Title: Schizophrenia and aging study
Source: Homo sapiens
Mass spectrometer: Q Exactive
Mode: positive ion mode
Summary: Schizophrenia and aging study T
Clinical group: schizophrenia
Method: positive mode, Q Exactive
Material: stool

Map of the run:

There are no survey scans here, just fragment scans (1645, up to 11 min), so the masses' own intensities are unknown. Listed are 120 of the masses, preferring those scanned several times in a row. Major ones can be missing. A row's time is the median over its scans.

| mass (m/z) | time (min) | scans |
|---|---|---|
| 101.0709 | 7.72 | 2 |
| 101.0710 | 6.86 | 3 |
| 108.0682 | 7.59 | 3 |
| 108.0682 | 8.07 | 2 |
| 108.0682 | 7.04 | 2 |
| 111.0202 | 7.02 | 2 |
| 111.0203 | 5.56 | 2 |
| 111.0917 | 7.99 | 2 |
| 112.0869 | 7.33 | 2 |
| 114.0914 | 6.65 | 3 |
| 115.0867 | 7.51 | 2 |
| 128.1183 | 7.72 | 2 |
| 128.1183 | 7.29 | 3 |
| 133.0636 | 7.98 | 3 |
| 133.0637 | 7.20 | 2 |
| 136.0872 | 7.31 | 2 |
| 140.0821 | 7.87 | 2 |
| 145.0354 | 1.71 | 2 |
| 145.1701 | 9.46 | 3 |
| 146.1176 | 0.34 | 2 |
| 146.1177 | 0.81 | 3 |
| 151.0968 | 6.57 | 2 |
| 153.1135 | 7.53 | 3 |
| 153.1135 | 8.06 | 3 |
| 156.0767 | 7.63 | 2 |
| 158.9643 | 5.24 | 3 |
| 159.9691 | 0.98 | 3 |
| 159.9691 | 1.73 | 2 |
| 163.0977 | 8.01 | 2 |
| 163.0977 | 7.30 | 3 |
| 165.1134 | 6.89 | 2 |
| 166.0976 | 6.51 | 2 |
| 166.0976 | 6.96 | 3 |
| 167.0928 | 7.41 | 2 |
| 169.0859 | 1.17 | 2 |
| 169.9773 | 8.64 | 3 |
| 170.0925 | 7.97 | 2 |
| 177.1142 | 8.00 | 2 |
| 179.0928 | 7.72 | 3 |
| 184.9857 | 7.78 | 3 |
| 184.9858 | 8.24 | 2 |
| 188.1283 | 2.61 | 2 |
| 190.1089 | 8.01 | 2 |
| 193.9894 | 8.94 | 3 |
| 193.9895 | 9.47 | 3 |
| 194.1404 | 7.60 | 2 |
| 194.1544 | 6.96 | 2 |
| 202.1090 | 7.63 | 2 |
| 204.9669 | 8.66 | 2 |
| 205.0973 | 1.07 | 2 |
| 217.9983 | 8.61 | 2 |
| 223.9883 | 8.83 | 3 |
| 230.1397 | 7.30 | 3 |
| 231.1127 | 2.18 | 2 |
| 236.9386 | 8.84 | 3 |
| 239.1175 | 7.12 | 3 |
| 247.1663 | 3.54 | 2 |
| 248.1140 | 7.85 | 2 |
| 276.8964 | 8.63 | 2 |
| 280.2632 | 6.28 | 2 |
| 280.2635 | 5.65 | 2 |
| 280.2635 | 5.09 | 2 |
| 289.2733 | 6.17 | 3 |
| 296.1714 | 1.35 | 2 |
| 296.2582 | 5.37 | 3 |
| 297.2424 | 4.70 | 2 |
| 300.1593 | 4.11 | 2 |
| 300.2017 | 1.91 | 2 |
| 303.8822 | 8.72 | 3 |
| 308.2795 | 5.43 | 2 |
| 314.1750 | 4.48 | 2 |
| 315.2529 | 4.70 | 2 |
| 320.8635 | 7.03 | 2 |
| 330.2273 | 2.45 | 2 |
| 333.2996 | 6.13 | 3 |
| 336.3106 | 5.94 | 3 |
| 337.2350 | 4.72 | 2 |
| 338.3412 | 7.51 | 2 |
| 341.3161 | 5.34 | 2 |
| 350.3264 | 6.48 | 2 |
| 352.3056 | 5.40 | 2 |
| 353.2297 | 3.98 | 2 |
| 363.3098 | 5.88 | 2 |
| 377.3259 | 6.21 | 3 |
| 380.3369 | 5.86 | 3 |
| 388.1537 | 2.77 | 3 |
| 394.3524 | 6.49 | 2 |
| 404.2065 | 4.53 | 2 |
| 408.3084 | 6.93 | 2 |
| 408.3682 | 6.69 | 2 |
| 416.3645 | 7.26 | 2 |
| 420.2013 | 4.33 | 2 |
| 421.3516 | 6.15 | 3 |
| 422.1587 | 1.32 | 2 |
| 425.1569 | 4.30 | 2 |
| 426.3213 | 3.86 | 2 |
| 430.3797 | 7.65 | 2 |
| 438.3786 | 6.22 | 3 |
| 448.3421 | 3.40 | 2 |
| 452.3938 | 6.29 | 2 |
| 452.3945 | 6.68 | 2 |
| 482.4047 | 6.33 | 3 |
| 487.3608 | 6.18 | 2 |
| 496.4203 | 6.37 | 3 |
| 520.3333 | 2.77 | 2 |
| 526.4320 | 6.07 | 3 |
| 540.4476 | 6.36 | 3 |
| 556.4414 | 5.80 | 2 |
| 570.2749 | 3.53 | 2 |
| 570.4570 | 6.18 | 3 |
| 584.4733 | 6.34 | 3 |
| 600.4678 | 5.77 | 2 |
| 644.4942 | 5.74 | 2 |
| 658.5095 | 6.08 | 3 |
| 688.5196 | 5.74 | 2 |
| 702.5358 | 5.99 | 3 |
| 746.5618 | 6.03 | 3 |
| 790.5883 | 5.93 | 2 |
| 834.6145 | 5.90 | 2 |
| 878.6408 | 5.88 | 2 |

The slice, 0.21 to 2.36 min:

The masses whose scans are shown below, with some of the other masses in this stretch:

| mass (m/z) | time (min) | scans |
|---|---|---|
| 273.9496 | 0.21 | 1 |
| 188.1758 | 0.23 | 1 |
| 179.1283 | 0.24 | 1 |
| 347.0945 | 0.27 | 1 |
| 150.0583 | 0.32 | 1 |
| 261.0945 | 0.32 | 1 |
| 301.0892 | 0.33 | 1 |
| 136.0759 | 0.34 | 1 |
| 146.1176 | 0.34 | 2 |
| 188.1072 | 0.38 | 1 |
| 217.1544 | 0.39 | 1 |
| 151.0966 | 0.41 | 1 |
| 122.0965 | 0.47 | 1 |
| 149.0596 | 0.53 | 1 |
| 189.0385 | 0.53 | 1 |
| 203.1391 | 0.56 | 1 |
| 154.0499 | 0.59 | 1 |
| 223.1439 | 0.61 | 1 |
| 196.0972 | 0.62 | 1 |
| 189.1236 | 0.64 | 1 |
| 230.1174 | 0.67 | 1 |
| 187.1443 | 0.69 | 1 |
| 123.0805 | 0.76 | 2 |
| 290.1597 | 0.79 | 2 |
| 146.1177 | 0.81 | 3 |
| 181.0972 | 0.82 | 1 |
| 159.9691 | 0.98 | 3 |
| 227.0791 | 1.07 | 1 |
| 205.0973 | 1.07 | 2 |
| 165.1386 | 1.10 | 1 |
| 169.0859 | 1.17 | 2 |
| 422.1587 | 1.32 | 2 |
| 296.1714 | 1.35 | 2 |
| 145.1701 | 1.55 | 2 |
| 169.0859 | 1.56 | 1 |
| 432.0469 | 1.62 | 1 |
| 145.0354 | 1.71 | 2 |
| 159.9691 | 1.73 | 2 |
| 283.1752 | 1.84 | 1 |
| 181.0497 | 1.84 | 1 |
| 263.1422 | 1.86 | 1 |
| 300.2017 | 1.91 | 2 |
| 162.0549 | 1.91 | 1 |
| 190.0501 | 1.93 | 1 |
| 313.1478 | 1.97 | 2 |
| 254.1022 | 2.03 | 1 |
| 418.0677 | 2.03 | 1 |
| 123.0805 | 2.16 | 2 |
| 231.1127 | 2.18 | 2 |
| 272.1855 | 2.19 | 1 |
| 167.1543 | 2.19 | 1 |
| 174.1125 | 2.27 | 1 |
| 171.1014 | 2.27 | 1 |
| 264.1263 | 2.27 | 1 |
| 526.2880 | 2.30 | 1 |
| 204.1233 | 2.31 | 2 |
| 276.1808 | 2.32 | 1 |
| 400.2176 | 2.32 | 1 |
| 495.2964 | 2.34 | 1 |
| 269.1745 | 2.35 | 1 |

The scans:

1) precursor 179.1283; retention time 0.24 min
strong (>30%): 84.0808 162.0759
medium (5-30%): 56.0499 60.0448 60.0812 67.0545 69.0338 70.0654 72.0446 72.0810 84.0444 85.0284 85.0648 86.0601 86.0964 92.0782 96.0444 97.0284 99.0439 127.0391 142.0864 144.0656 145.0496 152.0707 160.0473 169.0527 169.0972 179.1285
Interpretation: Small ions: 86.0964 C5H12N+, 84.0808 C5H10N+, 72.0810 C4H10N+, 70.0654 C4H8N+, 60.0812 C3H10N+, 56.0499 C3H6N+. No formula scored well. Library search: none.

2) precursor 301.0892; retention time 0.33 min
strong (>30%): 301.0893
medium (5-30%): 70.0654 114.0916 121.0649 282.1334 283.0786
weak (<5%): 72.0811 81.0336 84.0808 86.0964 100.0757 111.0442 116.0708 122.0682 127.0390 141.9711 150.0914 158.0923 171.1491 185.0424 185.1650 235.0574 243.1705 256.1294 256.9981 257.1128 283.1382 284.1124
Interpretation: Losses from the precursor: H2O to 283.0786. Small ions: 158.0923 C6H12N3O2+, 150.0914 C9H12NO+, 127.0390 C6H7O3+, 121.0649 C8H9O+, 116.0708 C5H10NO2+, 114.0916 C6H12NO+, 111.0442 C6H7O2+, 100.0757 C5H10NO+, 86.0964 C5H12N+, 84.0808 C5H10N+, 81.0336 C5H5O+, 72.0811 C4H10N+, 70.0654 C4H8N+. No formula scored well. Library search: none.

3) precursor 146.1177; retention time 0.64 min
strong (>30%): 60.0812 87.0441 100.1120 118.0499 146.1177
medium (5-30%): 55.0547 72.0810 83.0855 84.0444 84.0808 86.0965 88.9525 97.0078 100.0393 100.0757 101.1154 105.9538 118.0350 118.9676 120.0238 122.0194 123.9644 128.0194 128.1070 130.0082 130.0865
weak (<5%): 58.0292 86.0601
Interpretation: Ion formula C7H16NO2+; adduct and structure open.
Peak assignments:
  55.0547 C4H7+ (C3H9NO2 lost)
  58.0292 C2H4NO+ (C5H12O lost)
  60.0812 C3H10N+ (C4H6O2 lost)
  72.0810 C4H10N+ (C3H6O2 lost)
  83.0855 C6H11+ (CH5NO2 lost)
  84.0444 C4H6NO+
  84.0808 C5H10N+ (C2H6O2 lost)
  86.0601 C4H8NO+ (C3H8O lost)
  86.0965 C5H12N+ (C2H4O2 lost)
  87.0441 C4H7O2+ (C3H9N lost)
  100.0757 C5H10NO+ (C2H6O lost)
  100.1120 C6H14N+ (CH2O2 lost)
  128.1070 C7H14NO+ (H2O lost)
  130.0865 C6H12NO2+ (CH4 lost)
  146.1177 precursor

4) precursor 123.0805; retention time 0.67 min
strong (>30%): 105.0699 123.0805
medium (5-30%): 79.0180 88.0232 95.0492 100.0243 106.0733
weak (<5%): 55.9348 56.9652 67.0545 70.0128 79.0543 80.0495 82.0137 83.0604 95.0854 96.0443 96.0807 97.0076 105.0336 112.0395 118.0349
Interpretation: Likely formula C8H10O ([M+H]+, ion C8H11O+).
Peak assignments:
  67.0545 C5H7+ (C3H4O lost)
  79.0180 C5H3O+ (C3H8 lost)
  79.0543 C6H7+ (C2H4O lost)
  95.0492 C6H7O+ (C2H4 lost)
  95.0854 C7H11+ (CO lost)
  105.0699 C8H9+ (H2O lost)
  123.0805 precursor

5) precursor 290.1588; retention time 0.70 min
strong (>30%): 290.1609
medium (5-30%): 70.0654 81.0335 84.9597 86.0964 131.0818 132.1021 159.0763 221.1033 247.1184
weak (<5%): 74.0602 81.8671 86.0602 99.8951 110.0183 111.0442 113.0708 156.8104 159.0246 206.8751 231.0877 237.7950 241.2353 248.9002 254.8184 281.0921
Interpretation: Small ions: 132.1021 C6H14NO2+, 131.0818 C5H11N2O2+, 113.0708 C5H9N2O+, 111.0442 C6H7O2+, 86.0964 C5H12N+, 86.0602 C4H8NO+, 81.0335 C5H5O+, 74.0602 C3H8NO+, 70.0654 C4H8N+. No formula scored well. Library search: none.

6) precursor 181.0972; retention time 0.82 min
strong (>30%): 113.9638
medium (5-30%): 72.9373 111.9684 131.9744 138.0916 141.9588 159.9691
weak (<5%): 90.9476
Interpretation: Tentative composition C9H13N2O2+. This spectrum alone may not be enough to confirm it. Much of the strong signal is not assigned to this ion.

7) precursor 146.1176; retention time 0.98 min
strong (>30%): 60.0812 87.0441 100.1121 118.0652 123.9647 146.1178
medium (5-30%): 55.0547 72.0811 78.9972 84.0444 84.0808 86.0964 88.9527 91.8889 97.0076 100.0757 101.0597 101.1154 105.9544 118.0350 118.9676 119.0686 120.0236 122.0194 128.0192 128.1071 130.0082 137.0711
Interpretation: Ion formula C7H16NO2+; adduct and structure open.
Peak assignments:
  55.0547 C4H7+ (C3H9NO2 lost)
  60.0812 C3H10N+ (C4H6O2 lost)
  72.0811 C4H10N+ (C3H6O2 lost)
  84.0444 C4H6NO+
  84.0808 C5H10N+ (C2H6O2 lost)
  86.0964 C5H12N+ (C2H4O2 lost)
  87.0441 C4H7O2+ (C3H9N lost)
  100.0757 C5H10NO+ (C2H6O lost)
  100.1121 C6H14N+ (CH2O2 lost)
  101.0597 C5H9O2+ (C2H7N lost)
  128.1071 C7H14NO+ (H2O lost)
  146.1178 precursor

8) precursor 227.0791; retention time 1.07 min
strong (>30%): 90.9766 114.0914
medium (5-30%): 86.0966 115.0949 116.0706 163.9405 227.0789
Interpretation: Ion formula C11H12N2NaO2+; adduct and structure open. This ion alone may not settle the call.

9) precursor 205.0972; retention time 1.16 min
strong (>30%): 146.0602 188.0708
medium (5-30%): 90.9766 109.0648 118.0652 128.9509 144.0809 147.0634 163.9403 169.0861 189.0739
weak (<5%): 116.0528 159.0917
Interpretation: C11H12N2O2, [M+H]+: Tryptophan or an isomer (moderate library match). NC(Cc1c[nH]c2ccccc12)C(=O)O Ambiguous: O=C(O)CNCc1c[nH]c2ccccc12 fits too. (Indoles and derivatives).
Peak assignments:
  118.0652 C8H8N+ (C3H5NO2 lost)
  144.0809 C10H10N+ (CH3NO2 lost)
  146.0602 C9H8NO+ (C2H5NO lost)
  159.0917 C10H11N2+ (CH2O2 lost)
  188.0708 C11H10NO2+ (NH3 lost)

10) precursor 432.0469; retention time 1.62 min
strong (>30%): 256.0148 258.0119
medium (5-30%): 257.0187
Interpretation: Tentative composition C15H16Cl2N5O6+.
Peak assignments:
  256.0148 C9H8Cl2N5+ (C6H8O6 lost)
Possible structures (probability):
  Nc1nnc(-c2cccc(Cl)c2Cl)c(NC2OC(C(=O)O)C(O)C(O)C2O)n1 as [M+H]+: 0.07
  Nc1nc(N)[n+](C2OC(C(=O)O)C(O)C(O)C2O)nc1-c1cccc(Cl)c1Cl as [M]+: 0.04
  none of these: 0.89

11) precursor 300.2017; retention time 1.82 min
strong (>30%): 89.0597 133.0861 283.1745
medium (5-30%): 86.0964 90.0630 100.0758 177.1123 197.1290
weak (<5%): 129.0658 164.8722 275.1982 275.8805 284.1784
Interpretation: Ion formula C12H30NO7+; adduct and structure open. Class: Organooxygen compounds.
Peak assignments:
  89.0597 C4H9O2+
  133.0861 C6H13O3+
  283.1745 C12H27O7+ (NH3 lost)

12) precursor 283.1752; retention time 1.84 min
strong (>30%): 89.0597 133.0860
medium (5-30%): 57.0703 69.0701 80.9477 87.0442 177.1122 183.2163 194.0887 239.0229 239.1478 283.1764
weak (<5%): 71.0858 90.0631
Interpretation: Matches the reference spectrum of Hexaethylene glycol. Formula C12H26O7, ion [M+H]+, structure O(CCOCCO)CCOCCOCCOCCO. (Organooxygen compounds).
Peak assignments:
  87.0442 C4H7O2+
  89.0597 C4H9O2+ (piece *CCOCCO)
  133.0860 C6H13O3+ (piece *CCOCCOCCO)
  177.1122 C8H17O4+ (piece *CCOCCOCCOCCO)
  283.1764 precursor

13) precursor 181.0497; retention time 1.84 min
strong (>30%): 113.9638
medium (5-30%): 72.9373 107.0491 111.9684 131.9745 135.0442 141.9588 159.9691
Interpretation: Ion formula C9H9O4+; adduct and structure open. A better scan would help confirm this. Much of the strong signal is not assigned to this ion.

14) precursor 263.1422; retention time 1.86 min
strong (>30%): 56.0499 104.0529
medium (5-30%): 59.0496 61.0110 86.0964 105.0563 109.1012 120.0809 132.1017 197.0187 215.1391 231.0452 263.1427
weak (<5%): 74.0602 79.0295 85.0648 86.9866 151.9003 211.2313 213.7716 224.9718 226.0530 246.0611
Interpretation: Likely formula C11H22N2O3S ([M+H]+, ion C11H23N2O3S+). Class: Carboxylic acids and derivatives.
Peak assignments:
  56.0499 C3H6N+
  59.0496 C3H7O+
  61.0110 C2H5S+
  74.0602 C3H8NO+ (C8H15NO2S lost)
  79.0295 C4H3N2+
  85.0648 C5H9O+ (C6H14N2O2S lost)
  86.0964 C5H12N+ (C6H11NO3S lost)
  104.0529 C4H10NS+ (C7H13NO3 lost)
  109.1012 C8H13+ (C3H10N2O3S lost)
  120.0809 C8H10N+
  132.1017 C6H14NO2+ (C5H9NOS lost)
  215.1391 C10H19N2O3+ (CH4S lost)
  263.1427 precursor

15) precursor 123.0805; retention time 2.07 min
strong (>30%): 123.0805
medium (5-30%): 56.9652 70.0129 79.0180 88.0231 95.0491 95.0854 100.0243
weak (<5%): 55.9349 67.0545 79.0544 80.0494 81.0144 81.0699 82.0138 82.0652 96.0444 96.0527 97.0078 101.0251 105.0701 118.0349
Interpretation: Likely formula C8H10O ([M+H]+, ion C8H11O+).
Peak assignments:
  67.0545 C5H7+ (C3H4O lost)
  79.0180 C5H3O+ (C3H8 lost)
  79.0544 C6H7+ (C2H4O lost)
  81.0699 C6H9+ (C2H2O lost)
  95.0491 C6H7O+ (C2H4 lost)
  95.0854 C7H11+ (CO lost)
  105.0701 C8H9+ (H2O lost)
  123.0805 precursor

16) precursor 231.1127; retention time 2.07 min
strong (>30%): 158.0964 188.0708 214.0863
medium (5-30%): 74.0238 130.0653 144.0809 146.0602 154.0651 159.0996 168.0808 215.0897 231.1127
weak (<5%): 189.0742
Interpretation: Level 2: Tetrahydroharman-3-carboxylic acid | C13H14N2O2 | [M+H]+ | CC1NC(C(=O)O)Cc2c1[nH]c1ccccc21.
Peak assignments:
  74.0238 C2H4NO2+ (C11H11N lost)
  130.0653 C9H8N+ indolylmethyl (quinolinium)
  144.0809 C10H10N+ (C3H5NO2 lost)
  146.0602 C9H8NO+ (C4H7NO lost)
  154.0651 C11H8N+ (C2H7NO2 lost)
  158.0964 C11H12N+ (C2H3NO2 lost)
  168.0808 C12H10N+ (CH5NO2 lost)
  188.0708 C11H10NO2+ (C2H5N lost)
  214.0863 C13H12NO2+ (NH3 lost)
  231.1127 precursor

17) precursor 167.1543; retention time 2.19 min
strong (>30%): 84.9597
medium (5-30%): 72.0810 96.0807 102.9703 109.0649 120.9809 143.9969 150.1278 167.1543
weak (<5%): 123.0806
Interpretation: Tentative composition C10H19N2+. Much of the strong signal is not assigned to this ion.

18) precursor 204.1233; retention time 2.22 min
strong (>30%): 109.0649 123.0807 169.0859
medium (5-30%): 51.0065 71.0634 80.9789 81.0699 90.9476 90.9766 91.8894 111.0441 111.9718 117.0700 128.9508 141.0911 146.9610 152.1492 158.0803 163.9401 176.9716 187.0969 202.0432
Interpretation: Likely formula C9H14O4 ([M+NH4]+, ion C9H18NO4+).
Peak assignments:
  81.0699 C6H9+ (C3H9NO4 lost)
  109.0649 C7H9O+
  111.0441 C6H7O2+
  123.0807 C8H11O+
  141.0911 C8H13O2+ (CH5NO2 lost)
  158.0803 C7H12NO3+ (C2H6O lost)
  169.0859 C9H13O3+ (H2O + NH3 lost)
  187.0969 C9H15O4+ (NH3 lost)
Possible structures for C9H14O4 [M+NH4]+ (probability):
  1,1-Cyclopentanediacetic acid, O=C(O)CC1(CC(=O)O)CCCC1: 0.35
  none of these: 0.65

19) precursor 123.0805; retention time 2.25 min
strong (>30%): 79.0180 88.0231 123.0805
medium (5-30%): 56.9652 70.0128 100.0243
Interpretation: Likely formula C8H10O ([M+H]+, ion C8H11O+).
Peak assignments:
  79.0180 C5H3O+ (C3H8 lost)
  123.0805 precursor

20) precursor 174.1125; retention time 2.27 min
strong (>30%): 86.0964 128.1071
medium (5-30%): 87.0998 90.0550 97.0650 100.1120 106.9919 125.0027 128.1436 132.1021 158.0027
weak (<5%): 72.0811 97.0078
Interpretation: Likely formula C8H15NO3 ([M+H]+, ion C8H16NO3+). Class: Carboxylic acids and derivatives.
Peak assignments:
  72.0811 C4H10N+ (C4H6O3 lost)
  86.0964 C5H12N+ (C3H4O3 lost)
  90.0550 C3H8NO2+ (C5H8O lost)
  97.0650 C6H9O+ (C2H7NO2 lost)
  100.1120 C6H14N+ (C2H2O3 lost)
  128.1071 C7H14NO+ (CH2O2 lost)
  132.1021 C6H14NO2+ (C2H2O lost)
Possible structures for C8H15NO3 [M+H]+ (probability):
  N-acetyl-l-leucine, CC(=O)NC(CC(C)C)C(=O)O: 0.44
  N-Acetyl-allo-isoleucine, CCC(C)C(NC(C)=O)C(=O)O: 0.07
  N-acetyl-d-norleucine, CCCCC(NC(C)=O)C(=O)O: 0.06
  none of these: 0.43

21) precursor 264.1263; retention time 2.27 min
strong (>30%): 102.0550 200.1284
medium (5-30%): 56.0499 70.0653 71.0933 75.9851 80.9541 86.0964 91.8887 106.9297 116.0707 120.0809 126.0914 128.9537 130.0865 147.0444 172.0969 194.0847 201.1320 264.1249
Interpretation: Likely formula C11H21NO4S ([M+H]+, ion C11H22NO4S+).
Peak assignments:
  56.0499 C3H6N+
  70.0653 C4H8N+ (C7H14O4S lost)
  75.9851 CH2NOS+ (C10H20O3 lost)
  86.0964 C5H12N+ (C6H10O4S lost)
  102.0550 C4H8NO2+ (C7H14O2S lost)
  116.0707 C5H10NO2+ (C6H12O2S lost)
  120.0809 C8H10N+
  126.0914 C7H12NO+ (C4H10O3S lost)
  130.0865 C6H12NO2+ (C5H10O2S lost)
  172.0969 C8H14NO3+ (C3H8OS lost)
  194.0847 C7H16NO3S+ (C4H6O lost)
  200.1284 C10H18NO3+ (CH4OS lost)
  264.1249 precursor
Possible structures for C11H21NO4S [M+H]+ (probability):
  CC(C)CCC(=O)NC(CCS(C)=O)C(=O)O (in silico): 0.11
  none of these: 0.89

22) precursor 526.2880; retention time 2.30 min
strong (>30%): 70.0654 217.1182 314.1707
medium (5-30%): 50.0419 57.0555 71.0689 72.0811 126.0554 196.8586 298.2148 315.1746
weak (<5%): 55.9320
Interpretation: Tentative composition C24H40N5O8+.
Peak assignments:
  70.0654 C4H8N+
  72.0811 C4H10N+
  126.0554 C6H8NO2+
  217.1182 C9H17N2O4+
  314.1707 C14H24N3O5+

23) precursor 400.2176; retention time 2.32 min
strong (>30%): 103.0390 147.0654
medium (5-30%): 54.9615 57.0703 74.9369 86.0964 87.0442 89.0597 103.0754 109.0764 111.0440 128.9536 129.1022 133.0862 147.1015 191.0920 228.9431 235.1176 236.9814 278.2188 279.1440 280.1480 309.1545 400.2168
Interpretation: Likely formula C16H30O10 ([M+NH4]+, ion C16H34NO10+). Class: Carboxylic acids and derivatives.
Peak assignments:
  57.0703 C4H9+
  87.0442 C4H7O2+
  89.0597 C4H9O2+
  103.0390 C4H7O3+
  103.0754 C5H11O2+
  111.0440 C6H7O2+
  133.0862 C6H13O3+
  147.0654 C6H11O4+
  147.1015 C7H15O3+
  191.0920 C8H15O5+
  235.1176 C10H19O6+ (C6H15NO4 lost)
  279.1440 C12H23O7+ (C4H11NO3 lost)
  309.1545 C13H25O8+ (C3H9NO2 lost)
  400.2168 precursor
Possible structures for C16H30O10 [M+NH4]+ (probability):
  COC(=O)CCOCCOCCOCCOCCOCCOCC(=O)O: 0.14
  CCOC(=O)COCCOCCOCCOCCOCCOCC(=O)O (in silico): 0.11
  none of these: 0.75

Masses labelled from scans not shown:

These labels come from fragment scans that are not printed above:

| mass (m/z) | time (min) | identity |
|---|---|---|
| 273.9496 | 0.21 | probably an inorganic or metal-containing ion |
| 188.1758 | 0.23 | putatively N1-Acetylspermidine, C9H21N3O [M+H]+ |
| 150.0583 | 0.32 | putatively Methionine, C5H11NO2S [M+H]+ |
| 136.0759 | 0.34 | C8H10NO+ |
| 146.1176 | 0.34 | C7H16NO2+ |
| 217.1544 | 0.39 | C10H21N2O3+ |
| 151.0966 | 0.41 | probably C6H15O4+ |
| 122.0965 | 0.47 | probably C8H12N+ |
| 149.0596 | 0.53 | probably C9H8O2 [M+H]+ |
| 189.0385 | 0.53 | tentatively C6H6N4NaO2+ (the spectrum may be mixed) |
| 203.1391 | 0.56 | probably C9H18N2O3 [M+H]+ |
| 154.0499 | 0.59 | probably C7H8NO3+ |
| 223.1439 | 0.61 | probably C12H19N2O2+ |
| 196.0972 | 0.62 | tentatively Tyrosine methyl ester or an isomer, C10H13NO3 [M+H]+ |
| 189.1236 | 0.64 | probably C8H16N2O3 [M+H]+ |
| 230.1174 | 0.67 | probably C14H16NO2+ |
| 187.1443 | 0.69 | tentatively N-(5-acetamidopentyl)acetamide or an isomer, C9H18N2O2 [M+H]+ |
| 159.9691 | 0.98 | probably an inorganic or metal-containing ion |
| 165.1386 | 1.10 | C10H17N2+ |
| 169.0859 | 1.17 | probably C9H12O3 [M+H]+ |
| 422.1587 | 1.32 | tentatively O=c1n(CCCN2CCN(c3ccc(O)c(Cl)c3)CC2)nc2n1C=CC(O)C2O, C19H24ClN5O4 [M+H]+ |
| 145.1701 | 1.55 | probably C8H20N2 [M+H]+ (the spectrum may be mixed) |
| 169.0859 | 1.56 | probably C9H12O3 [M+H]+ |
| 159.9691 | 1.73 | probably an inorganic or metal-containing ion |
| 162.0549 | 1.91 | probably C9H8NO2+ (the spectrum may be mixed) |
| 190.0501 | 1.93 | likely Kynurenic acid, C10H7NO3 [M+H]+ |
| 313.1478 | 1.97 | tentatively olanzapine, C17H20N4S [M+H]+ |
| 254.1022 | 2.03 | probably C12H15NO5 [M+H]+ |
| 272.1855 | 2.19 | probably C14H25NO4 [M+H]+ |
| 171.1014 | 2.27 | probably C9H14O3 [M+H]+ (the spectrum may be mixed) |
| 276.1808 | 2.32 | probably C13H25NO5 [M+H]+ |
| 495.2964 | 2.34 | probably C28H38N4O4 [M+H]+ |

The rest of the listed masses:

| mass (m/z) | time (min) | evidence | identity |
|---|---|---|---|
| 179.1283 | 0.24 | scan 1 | no label |
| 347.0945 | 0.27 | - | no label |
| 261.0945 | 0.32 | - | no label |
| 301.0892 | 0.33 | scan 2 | no label |
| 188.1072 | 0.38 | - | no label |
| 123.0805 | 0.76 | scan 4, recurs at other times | probably C8H10O [M+H]+ (perhaps background, or a peak's tail) |
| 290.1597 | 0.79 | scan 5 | no label |
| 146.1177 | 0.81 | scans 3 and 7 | C7H16NO2+ |
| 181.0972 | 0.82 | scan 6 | tentatively C9H13N2O2+ (the spectrum may be mixed) |
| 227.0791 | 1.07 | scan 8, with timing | probably [M+Na]+ of the molecule that gives 205.0973 (tentatively Tryptophan or an isomer) |
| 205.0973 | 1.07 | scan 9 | tentatively Tryptophan or an isomer, C11H12N2O2 [M+H]+ |
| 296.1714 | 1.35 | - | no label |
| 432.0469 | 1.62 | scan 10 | tentatively C15H16Cl2N5O6+ |
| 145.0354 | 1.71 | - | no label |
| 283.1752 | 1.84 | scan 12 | putatively Hexaethylene glycol, C12H26O7 [M+H]+, usually a lab contaminant |
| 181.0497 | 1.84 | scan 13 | probably C9H9O4+ (the spectrum may be mixed) |
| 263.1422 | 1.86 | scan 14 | probably C11H22N2O3S [M+H]+ |
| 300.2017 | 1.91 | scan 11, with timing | probably [M+NH4]+ of the molecule that gives 283.1752 (putatively Hexaethylene glycol), usually a lab contaminant |
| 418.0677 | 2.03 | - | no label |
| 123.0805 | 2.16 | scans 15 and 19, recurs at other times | probably C8H10O [M+H]+ (perhaps background, or a peak's tail) |
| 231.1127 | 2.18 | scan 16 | putatively Tetrahydroharman-3-carboxylic acid, C13H14N2O2 [M+H]+ |
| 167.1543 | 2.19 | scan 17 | tentatively C10H19N2+ (the spectrum may be mixed) |
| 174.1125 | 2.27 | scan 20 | probably C8H15NO3 [M+H]+ |
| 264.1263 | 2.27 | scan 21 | probably C11H21NO4S [M+H]+ |
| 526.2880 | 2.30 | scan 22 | tentatively C24H40N5O8+ |
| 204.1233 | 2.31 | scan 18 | probably C9H14O4 [M+NH4]+ |
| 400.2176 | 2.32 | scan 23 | probably C16H30O10 [M+NH4]+ |
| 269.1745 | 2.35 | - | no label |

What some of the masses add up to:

- At 1.07 min, 2 masses probably come from one molecule, tentatively Tryptophan or an isomer (C11H12N2O2): 205.0973 [M+H]+ and 227.0791 [M+Na]+.
- At 1.84 min, 2 masses probably come from one molecule, putatively Hexaethylene glycol (C12H26O7), usually a lab contaminant: 283.1752 [M+H]+ and 300.2017 [M+NH4]+.